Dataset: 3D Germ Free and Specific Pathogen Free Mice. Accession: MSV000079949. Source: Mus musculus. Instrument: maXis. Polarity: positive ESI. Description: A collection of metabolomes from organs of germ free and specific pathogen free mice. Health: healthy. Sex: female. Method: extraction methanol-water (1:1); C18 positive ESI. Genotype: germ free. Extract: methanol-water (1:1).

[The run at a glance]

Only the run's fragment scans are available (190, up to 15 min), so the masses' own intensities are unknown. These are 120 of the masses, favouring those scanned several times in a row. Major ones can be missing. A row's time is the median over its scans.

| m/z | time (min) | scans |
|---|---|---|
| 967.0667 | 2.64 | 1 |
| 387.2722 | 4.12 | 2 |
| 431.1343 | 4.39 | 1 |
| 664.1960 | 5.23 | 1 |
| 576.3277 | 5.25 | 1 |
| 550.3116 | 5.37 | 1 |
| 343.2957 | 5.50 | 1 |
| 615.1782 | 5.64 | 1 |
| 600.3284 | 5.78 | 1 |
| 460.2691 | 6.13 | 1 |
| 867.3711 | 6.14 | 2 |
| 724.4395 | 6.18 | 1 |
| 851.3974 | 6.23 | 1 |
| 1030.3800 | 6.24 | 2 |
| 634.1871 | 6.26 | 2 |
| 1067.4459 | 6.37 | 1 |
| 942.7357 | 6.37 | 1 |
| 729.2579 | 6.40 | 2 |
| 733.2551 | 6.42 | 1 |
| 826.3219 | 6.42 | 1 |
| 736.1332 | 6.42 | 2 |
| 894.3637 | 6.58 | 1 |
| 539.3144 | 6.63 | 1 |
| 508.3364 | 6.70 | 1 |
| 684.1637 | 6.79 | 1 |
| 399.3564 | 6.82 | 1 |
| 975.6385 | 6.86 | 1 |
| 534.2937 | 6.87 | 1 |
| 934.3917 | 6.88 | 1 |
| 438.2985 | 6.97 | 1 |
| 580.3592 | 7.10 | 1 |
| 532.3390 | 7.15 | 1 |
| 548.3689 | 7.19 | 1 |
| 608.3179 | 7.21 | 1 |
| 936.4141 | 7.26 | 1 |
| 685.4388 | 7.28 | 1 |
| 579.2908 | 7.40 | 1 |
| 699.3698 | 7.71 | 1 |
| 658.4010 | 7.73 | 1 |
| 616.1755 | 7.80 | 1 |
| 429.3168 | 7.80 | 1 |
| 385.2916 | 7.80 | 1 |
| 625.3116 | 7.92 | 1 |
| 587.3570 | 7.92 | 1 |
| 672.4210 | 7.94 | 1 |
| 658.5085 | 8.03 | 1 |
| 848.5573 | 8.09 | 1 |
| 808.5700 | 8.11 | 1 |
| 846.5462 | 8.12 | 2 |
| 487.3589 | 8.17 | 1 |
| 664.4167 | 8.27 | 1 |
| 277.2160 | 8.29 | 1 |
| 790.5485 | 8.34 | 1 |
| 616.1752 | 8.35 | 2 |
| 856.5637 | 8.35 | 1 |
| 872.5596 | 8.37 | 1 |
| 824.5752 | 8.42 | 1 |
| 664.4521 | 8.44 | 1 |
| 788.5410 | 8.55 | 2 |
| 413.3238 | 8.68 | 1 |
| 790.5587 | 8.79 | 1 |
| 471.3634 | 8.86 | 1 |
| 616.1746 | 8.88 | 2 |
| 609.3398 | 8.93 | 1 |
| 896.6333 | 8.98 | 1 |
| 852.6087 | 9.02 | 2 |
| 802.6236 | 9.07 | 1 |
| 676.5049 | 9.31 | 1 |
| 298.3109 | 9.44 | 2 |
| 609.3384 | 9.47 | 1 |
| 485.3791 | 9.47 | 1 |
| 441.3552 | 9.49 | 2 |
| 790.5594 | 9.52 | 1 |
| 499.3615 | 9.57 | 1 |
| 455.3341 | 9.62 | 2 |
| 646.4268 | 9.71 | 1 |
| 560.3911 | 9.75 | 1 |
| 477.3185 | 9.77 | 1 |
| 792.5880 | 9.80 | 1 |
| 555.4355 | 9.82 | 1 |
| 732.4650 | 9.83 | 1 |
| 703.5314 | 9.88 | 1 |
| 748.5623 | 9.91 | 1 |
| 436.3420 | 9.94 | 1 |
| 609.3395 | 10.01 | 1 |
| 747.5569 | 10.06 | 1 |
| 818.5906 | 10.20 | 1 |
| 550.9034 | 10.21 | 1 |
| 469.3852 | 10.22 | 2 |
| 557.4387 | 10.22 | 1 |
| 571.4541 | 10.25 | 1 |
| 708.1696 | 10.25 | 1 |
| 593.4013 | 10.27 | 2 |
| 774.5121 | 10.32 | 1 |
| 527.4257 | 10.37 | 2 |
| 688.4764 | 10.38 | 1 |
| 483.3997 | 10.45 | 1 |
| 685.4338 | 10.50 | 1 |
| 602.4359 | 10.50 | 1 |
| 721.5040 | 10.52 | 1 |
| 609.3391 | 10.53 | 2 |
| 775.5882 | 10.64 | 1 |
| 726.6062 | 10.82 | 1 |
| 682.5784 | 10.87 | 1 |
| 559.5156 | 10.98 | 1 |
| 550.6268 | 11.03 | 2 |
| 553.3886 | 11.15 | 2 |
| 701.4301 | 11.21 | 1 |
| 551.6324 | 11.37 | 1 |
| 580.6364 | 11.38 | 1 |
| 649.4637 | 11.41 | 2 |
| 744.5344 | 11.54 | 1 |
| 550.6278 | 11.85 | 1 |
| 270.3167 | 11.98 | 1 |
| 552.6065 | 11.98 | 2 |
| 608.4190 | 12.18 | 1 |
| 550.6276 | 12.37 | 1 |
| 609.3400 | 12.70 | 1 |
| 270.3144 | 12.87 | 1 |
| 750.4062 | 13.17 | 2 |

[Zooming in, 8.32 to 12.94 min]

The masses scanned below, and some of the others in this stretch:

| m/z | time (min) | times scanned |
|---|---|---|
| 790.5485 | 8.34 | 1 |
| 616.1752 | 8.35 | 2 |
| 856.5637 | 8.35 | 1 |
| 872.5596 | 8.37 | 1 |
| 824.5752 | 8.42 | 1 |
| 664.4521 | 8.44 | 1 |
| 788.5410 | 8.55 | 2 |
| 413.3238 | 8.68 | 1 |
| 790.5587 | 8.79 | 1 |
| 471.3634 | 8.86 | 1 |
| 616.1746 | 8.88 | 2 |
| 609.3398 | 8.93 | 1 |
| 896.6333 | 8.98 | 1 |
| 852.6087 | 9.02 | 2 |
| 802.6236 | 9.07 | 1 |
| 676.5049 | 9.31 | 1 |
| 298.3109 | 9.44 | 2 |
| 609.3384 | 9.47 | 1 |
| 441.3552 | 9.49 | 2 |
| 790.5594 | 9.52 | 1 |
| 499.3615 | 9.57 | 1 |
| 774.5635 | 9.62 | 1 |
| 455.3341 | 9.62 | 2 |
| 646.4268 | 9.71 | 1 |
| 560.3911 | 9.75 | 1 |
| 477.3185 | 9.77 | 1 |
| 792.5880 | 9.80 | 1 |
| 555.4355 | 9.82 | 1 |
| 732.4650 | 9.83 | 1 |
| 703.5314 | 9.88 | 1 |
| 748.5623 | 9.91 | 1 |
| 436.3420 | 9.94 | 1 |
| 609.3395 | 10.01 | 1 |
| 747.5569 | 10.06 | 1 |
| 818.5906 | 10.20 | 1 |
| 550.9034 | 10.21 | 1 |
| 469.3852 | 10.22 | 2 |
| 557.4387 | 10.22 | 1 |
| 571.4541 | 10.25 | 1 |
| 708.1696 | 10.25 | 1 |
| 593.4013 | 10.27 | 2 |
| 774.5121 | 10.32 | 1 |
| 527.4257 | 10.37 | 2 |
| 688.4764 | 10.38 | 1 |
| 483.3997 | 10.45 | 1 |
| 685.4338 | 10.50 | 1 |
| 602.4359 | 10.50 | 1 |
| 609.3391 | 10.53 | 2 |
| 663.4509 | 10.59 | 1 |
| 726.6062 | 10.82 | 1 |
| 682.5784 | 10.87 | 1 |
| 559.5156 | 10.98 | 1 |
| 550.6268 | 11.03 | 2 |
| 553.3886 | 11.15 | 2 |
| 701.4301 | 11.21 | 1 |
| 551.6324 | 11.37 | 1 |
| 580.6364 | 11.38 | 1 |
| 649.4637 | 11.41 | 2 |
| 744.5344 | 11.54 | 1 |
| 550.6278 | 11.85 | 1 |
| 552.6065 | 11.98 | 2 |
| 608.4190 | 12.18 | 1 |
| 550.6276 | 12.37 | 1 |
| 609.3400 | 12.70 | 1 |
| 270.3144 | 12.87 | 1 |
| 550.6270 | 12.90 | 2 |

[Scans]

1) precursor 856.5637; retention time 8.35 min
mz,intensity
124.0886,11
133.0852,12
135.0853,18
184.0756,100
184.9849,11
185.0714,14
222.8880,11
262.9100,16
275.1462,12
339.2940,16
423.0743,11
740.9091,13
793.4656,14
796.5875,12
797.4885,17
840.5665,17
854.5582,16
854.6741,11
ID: Best ion formula, uncertain: C46H83NO11P+. A better scan would help confirm this.
Peak formulas, by exact mass:
- m/z 184.0756 C12H10NO+
- m/z 184.9849 C3H6O7P+
- m/z 339.2940 C24H37N+•

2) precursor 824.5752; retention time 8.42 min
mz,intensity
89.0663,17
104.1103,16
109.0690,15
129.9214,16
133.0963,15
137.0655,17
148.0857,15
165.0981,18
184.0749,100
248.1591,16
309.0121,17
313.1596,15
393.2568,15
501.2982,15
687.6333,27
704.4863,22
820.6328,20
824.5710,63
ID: Low-mass fragments fit 133.0963 C5H13N2O2+.

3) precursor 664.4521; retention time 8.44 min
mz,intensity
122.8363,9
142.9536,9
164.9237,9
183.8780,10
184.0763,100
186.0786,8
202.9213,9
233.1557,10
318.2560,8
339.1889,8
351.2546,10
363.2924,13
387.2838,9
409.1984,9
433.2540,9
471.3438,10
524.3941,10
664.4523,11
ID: Best ion formula, uncertain: C34H67NO9P+. A better scan would help confirm this.
Peak formulas, by exact mass:
- m/z 142.9536 C4O4P+
- m/z 184.0763 C12H10NO+
- m/z 351.2546 C21H35O4+
- m/z 363.2924 C26H37N+•
- m/z 409.1984 C18H34O8P+
- m/z 433.2540 C18H42O9P+
- m/z 471.3438 C23H52O7P+ loss of C11H15NO2
- m/z 524.3941 C30H54NO6+
- m/z 664.4523 precursor

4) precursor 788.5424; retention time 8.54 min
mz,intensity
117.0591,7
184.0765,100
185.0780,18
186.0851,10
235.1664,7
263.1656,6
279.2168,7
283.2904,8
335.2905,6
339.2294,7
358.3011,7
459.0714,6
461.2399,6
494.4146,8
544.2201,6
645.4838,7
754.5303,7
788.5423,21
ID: Best ion formula, uncertain: C42H79NO10P+.
Peak formulas, by exact mass:
- m/z 184.0765 C12H10NO+
- m/z 263.1656 C16H23O3+
- m/z 279.2168 C14H31O5+
- m/z 339.2294 C16H36O5P+
- m/z 645.4838 C36H70O7P+ loss of C6H9NO3
- m/z 788.5423 precursor

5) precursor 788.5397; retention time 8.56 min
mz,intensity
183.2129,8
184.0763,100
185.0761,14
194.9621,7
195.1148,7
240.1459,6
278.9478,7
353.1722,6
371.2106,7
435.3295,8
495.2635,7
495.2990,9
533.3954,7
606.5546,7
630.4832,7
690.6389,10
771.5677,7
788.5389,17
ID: Likely the lipid PC 34:3;O2 (C42H78NO10P, [M+H]+).
Peak formulas, by exact mass:
- m/z 184.0763 C12H10NO+
- m/z 195.1148 C8H20O3P+
- m/z 353.1722 C15H30O7P+
- m/z 435.3295 C23H47O7+
- m/z 533.3954 C29H58O6P+
- m/z 630.4832 C35H69NO6P+ loss of C7H10O4
- m/z 788.5389 precursor

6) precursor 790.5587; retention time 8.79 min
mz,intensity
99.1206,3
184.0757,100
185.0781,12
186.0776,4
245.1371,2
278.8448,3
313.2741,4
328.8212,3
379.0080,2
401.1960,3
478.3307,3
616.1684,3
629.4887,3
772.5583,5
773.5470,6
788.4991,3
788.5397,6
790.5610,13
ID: Likely the lipid PC 34:2;O2 (C42H80NO10P, [M+H]+).
Peak formulas, by exact mass:
- m/z 184.0757 C12H10NO+
- m/z 790.5610 precursor

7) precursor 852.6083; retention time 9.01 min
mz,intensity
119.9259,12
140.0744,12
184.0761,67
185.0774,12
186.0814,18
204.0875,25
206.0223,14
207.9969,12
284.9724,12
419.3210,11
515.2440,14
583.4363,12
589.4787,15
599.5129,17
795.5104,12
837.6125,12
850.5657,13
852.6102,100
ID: Best ion formula, uncertain: C48H87NO9P+.

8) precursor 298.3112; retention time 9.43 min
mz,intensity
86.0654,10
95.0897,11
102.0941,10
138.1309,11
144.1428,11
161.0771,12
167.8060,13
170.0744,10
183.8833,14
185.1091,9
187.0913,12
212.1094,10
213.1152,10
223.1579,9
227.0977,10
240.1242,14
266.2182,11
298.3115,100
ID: Best ion formula, uncertain: C19H40NO+. A better scan would help confirm this. Some main peaks are unassigned, so the spectrum may be mixed.

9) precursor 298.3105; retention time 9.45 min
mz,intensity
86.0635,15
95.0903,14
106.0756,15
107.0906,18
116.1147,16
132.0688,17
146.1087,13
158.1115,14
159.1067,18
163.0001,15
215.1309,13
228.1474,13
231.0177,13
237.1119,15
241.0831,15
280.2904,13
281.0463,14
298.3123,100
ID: Best ion formula, uncertain: C19H40NO+. Some main peaks are unassigned, so the spectrum may be mixed.

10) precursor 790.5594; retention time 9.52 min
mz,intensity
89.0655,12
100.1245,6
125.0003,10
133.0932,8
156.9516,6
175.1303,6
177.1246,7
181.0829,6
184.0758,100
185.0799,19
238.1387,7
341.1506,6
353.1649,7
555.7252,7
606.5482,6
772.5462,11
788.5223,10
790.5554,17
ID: The ion is C42H81NO10P+.
Peak formulas, by exact mass:
- m/z 125.0003 C2H6O4P+
- m/z 184.0758 C12H10NO+
- m/z 341.1506 C17H26O5P+
- m/z 606.5482 C38H72NO4+ loss of C4H9O6P
- m/z 772.5462 C42H79NO9P+ loss of H2O
- m/z 790.5554 precursor

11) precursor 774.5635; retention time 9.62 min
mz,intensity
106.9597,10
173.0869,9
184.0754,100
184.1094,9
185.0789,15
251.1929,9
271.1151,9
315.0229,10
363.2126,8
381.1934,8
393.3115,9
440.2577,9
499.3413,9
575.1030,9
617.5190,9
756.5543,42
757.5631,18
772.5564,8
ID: Likely the lipid PC 34:2;O (C42H80NO9P, [M+H]+).
Peak formulas, by exact mass:
- m/z 184.0754 C12H10NO+
- m/z 184.1094 C6H19NO3P+
- m/z 363.2126 C28H27+
- m/z 393.3115 C21H46O4P+
- m/z 499.3413 C24H52O8P+
- m/z 756.5543 C42H79NO8P+ loss of H2O
- m/z 757.5631 C42H80NO8P+•

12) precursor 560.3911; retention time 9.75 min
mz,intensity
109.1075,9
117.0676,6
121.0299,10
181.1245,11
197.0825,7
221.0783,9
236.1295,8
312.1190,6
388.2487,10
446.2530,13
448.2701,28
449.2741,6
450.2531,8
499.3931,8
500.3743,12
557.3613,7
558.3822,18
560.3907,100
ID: Best ion formula, uncertain: C31H55NNaO6+. A better scan would help confirm this.

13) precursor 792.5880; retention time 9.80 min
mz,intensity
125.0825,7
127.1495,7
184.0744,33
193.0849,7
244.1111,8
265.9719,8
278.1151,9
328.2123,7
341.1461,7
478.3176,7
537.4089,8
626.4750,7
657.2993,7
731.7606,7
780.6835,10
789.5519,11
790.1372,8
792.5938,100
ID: ether phosphatidylcholine; PC O-38:6; C46H82NO7P; [M+H]+. Only the total of carbons and double bonds is known.
Peak formulas, by exact mass:
- m/z 184.0744 C5H15NO4P+
- m/z 193.0849 C11H13O3+
- m/z 278.1151 C11H21NO5P+
- m/z 537.4089 C32H58O4P+
- m/z 792.5938 precursor

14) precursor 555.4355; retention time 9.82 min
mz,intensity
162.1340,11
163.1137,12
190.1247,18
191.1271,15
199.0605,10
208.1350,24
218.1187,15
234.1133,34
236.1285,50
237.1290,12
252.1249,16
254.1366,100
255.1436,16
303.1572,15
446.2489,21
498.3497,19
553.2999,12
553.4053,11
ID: Best ion formula, uncertain: C31H59N2O6+. Another ion of the same compound would help confirm this.

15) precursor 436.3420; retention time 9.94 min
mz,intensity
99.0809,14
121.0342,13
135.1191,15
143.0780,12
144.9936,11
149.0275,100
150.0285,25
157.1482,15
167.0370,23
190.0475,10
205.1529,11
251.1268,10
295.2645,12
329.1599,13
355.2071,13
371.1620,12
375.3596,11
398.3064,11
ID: Best ion formula, uncertain: C26H46NO4+. Some main peaks are unassigned, so the spectrum may be mixed.

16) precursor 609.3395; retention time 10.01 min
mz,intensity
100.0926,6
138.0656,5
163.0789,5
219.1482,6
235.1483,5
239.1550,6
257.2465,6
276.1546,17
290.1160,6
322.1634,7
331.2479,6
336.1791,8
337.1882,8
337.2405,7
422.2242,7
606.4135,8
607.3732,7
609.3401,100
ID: Low-mass fragments fit 138.0656 C6H8N3O+.

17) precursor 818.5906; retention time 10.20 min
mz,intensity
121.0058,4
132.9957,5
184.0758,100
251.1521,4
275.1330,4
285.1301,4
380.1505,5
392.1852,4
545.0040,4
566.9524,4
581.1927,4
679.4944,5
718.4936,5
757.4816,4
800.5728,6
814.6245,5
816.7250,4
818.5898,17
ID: A weak lead: PC 36:2;O2, C44H84NO10P, [M+H]+.
Peak formulas, by exact mass:
- m/z 121.0058 C3H6O3P+
- m/z 184.0758 C12H10NO+
- m/z 679.4944 C36H72O9P+ loss of C8H13NO
- m/z 818.5898 precursor

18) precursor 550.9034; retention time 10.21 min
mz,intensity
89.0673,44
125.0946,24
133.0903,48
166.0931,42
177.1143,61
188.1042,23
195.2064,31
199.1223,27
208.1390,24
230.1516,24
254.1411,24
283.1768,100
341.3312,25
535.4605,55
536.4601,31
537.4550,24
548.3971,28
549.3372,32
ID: Unknown.

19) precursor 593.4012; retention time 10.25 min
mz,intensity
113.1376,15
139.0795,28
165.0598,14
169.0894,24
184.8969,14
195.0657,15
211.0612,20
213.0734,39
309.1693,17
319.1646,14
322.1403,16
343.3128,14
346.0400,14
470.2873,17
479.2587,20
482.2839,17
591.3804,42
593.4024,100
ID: Best ion formula, uncertain: C32H58NaO8+. A better scan would help confirm this.

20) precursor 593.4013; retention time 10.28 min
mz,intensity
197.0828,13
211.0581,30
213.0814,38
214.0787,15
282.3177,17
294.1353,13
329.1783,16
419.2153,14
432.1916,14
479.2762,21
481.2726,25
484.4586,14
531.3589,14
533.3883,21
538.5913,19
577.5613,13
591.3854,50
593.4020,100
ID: Best ion formula, uncertain: C32H58NaO8+. A better scan would help confirm this. Some main peaks are unassigned, so the spectrum may be mixed.

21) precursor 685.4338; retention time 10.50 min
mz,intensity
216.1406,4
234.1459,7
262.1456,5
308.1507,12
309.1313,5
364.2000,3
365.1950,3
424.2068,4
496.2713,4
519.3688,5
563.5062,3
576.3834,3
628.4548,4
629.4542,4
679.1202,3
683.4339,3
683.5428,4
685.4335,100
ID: The ion is C42H63NaO4P+. Another ion of the same compound would help confirm this.

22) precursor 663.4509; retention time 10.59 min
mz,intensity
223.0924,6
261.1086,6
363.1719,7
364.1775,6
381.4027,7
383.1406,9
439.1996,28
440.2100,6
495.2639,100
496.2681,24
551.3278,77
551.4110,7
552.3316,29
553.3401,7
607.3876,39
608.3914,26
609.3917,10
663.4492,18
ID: [M+H]+ of C42H63O4P, probably Tris(2,4-di-tert-butylphenyl)phosphate, CC(C)(C)c1ccc(OP(=O)(Oc2ccc(C(C)(C)C)cc2C(C)(C)C)Oc2ccc(C(C)(C)C)cc2C(C)(C)C)c(C(C)(C)C)c1. Likely class: Organic phosphoric acids and derivatives.
Candidates for C42H63O4P [M+H]+, with the chance of each:
- Tris(2,4-di-tert-butylphenyl)phosphate, CC(C)(C)c1ccc(OP(=O)(Oc2ccc(C(C)(C)C)cc2C(C)(C)C)Oc2ccc(C(C)(C)C)cc2C(C)(C)C)c(C(C)(C)C)c1 (0.80)
- other (0.20)
Peak formulas, by exact mass:
- m/z 363.1719 C20H28O4P+
- m/z 383.1406 C22H24O4P+
- m/z 495.2639 C30H40O4P+ loss of C12H24
- m/z 551.3278 C34H48O4P+ loss of C8H16
- m/z 607.3876 C38H56O4P+ loss of C4H8
- m/z 663.4492 precursor

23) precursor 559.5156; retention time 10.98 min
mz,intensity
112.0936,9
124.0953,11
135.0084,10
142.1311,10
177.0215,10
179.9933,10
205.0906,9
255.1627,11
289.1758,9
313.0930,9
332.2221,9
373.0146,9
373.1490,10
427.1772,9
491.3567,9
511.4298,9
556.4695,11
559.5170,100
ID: Best ion formula, uncertain: C34H68N2NaO2+. Another ion of the same compound would help confirm this.

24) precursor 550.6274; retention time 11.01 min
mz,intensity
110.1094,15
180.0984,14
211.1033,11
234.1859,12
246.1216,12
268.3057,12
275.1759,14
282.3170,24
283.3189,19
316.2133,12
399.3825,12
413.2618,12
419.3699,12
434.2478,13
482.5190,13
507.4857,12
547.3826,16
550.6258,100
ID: Best ion formula, uncertain: C38H80N+. Some main peaks are unassigned, so the spectrum may be mixed.

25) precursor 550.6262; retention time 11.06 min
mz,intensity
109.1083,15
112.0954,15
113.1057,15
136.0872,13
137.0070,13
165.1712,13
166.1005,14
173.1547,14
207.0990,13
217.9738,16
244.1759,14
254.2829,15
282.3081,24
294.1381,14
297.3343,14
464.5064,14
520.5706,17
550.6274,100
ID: Best ion formula, uncertain: C38H80N+. A better scan would help confirm this. Some main peaks are unassigned, so the spectrum may be mixed.

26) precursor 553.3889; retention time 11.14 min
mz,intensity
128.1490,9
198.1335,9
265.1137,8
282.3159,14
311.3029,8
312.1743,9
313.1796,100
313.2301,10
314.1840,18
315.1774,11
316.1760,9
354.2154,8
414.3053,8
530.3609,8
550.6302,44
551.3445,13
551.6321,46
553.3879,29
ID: Best ion formula, uncertain: C33H54NaO5+. A better scan would help confirm this.

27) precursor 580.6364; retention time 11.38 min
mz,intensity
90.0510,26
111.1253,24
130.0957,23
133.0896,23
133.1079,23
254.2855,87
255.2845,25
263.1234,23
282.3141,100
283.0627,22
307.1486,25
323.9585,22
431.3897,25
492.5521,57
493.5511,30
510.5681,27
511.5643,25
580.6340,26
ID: Candidate ion formulas, none certain: C39H82NO+, score 0.24.

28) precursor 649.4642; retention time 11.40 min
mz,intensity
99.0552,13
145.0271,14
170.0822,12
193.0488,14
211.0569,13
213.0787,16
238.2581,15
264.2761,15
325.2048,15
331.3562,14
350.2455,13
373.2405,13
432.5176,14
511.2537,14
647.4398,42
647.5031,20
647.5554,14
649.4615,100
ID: Low-mass fragments fit 170.0822 C8H12NO3+, 99.0552 C4H7N2O+.

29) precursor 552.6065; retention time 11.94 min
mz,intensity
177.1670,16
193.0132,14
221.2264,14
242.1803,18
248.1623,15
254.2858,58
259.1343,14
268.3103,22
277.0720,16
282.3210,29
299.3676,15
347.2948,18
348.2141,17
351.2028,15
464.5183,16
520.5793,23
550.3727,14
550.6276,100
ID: Best ion formula, uncertain: C37H78NO+. Some main peaks are unassigned, so the spectrum may be mixed.

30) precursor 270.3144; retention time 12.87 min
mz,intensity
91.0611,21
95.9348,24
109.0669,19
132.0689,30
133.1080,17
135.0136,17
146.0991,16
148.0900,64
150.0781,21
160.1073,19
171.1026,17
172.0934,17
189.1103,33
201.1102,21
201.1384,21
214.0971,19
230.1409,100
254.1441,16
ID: Best ion formula, uncertain: C18H40N+. Some main peaks are unassigned, so the spectrum may be mixed.

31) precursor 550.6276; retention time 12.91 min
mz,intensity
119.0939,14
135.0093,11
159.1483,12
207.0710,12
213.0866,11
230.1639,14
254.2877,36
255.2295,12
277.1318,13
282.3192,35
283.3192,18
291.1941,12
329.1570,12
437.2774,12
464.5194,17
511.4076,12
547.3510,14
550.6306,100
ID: Best ion formula, uncertain: C38H80N+. Some main peaks are unassigned, so the spectrum may be mixed.

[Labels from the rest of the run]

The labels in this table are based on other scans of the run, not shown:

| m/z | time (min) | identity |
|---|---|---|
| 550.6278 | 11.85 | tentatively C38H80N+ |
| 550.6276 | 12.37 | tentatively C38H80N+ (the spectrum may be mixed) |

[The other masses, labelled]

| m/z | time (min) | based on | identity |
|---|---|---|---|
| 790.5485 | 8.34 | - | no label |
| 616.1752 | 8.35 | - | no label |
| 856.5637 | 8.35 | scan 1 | tentatively C46H83NO11P+ |
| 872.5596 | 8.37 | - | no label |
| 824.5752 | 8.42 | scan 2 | no label |
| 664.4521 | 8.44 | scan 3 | tentatively C34H67NO9P+ |
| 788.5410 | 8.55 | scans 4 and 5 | likely PC 34:3;O2, C42H78NO10P [M+H]+ |
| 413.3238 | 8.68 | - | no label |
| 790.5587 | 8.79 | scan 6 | likely PC 34:2;O2, C42H80NO10P [M+H]+ |
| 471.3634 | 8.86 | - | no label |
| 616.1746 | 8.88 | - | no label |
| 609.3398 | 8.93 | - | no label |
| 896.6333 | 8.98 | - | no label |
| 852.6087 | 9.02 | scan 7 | tentatively C48H87NO9P+ |
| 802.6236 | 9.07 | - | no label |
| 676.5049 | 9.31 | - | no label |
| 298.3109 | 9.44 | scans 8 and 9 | tentatively C19H40NO+ (the spectrum may be mixed) |
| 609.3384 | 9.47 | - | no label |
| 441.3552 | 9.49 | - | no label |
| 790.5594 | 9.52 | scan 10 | C42H81NO10P+ |
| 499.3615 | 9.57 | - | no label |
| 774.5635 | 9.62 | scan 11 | likely PC 34:2;O, C42H80NO9P [M+H]+ |
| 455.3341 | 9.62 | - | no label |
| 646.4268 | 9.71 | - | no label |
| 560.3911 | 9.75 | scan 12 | tentatively C31H55NNaO6+ |
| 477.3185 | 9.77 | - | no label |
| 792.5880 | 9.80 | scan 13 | PC O-38:6, C46H82NO7P [M+H]+ |
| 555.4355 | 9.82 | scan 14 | tentatively C31H59N2O6+ |
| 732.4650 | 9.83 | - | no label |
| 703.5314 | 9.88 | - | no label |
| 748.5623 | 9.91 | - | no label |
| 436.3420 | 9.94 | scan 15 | tentatively C26H46NO4+ (the spectrum may be mixed) |
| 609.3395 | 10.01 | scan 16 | no label |
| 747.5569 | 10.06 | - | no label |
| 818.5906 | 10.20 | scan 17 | tentatively PC 36:2;O2, C44H84NO10P [M+H]+ |
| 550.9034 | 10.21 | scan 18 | no label |
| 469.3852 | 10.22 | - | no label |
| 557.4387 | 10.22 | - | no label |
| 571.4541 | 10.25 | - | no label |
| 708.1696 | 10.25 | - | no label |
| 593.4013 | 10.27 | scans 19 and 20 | tentatively C32H58NaO8+ |
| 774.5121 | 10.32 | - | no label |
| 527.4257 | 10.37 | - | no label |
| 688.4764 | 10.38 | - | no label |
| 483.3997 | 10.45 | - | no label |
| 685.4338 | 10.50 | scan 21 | probably C42H63NaO4P+ |
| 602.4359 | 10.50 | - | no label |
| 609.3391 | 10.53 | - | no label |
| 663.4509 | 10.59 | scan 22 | likely Tris(2,4-di-tert-butylphenyl)phosphate, C42H63O4P [M+H]+, usually a lab contaminant |
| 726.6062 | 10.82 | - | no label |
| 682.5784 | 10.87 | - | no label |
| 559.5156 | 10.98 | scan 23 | tentatively C34H68N2NaO2+ |
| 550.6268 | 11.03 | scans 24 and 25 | tentatively C38H80N+ (the spectrum may be mixed) |
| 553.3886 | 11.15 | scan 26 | tentatively C33H54NaO5+ |
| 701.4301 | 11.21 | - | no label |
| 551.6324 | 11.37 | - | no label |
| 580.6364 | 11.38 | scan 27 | no label |
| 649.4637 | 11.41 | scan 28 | no label |
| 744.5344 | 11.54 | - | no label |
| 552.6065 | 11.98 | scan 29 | tentatively C37H78NO+ (the spectrum may be mixed) |
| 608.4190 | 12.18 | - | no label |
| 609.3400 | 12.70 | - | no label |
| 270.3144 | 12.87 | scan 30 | tentatively C18H40N+ (the spectrum may be mixed) |
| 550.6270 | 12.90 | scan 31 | tentatively C38H80N+ (the spectrum may be mixed) |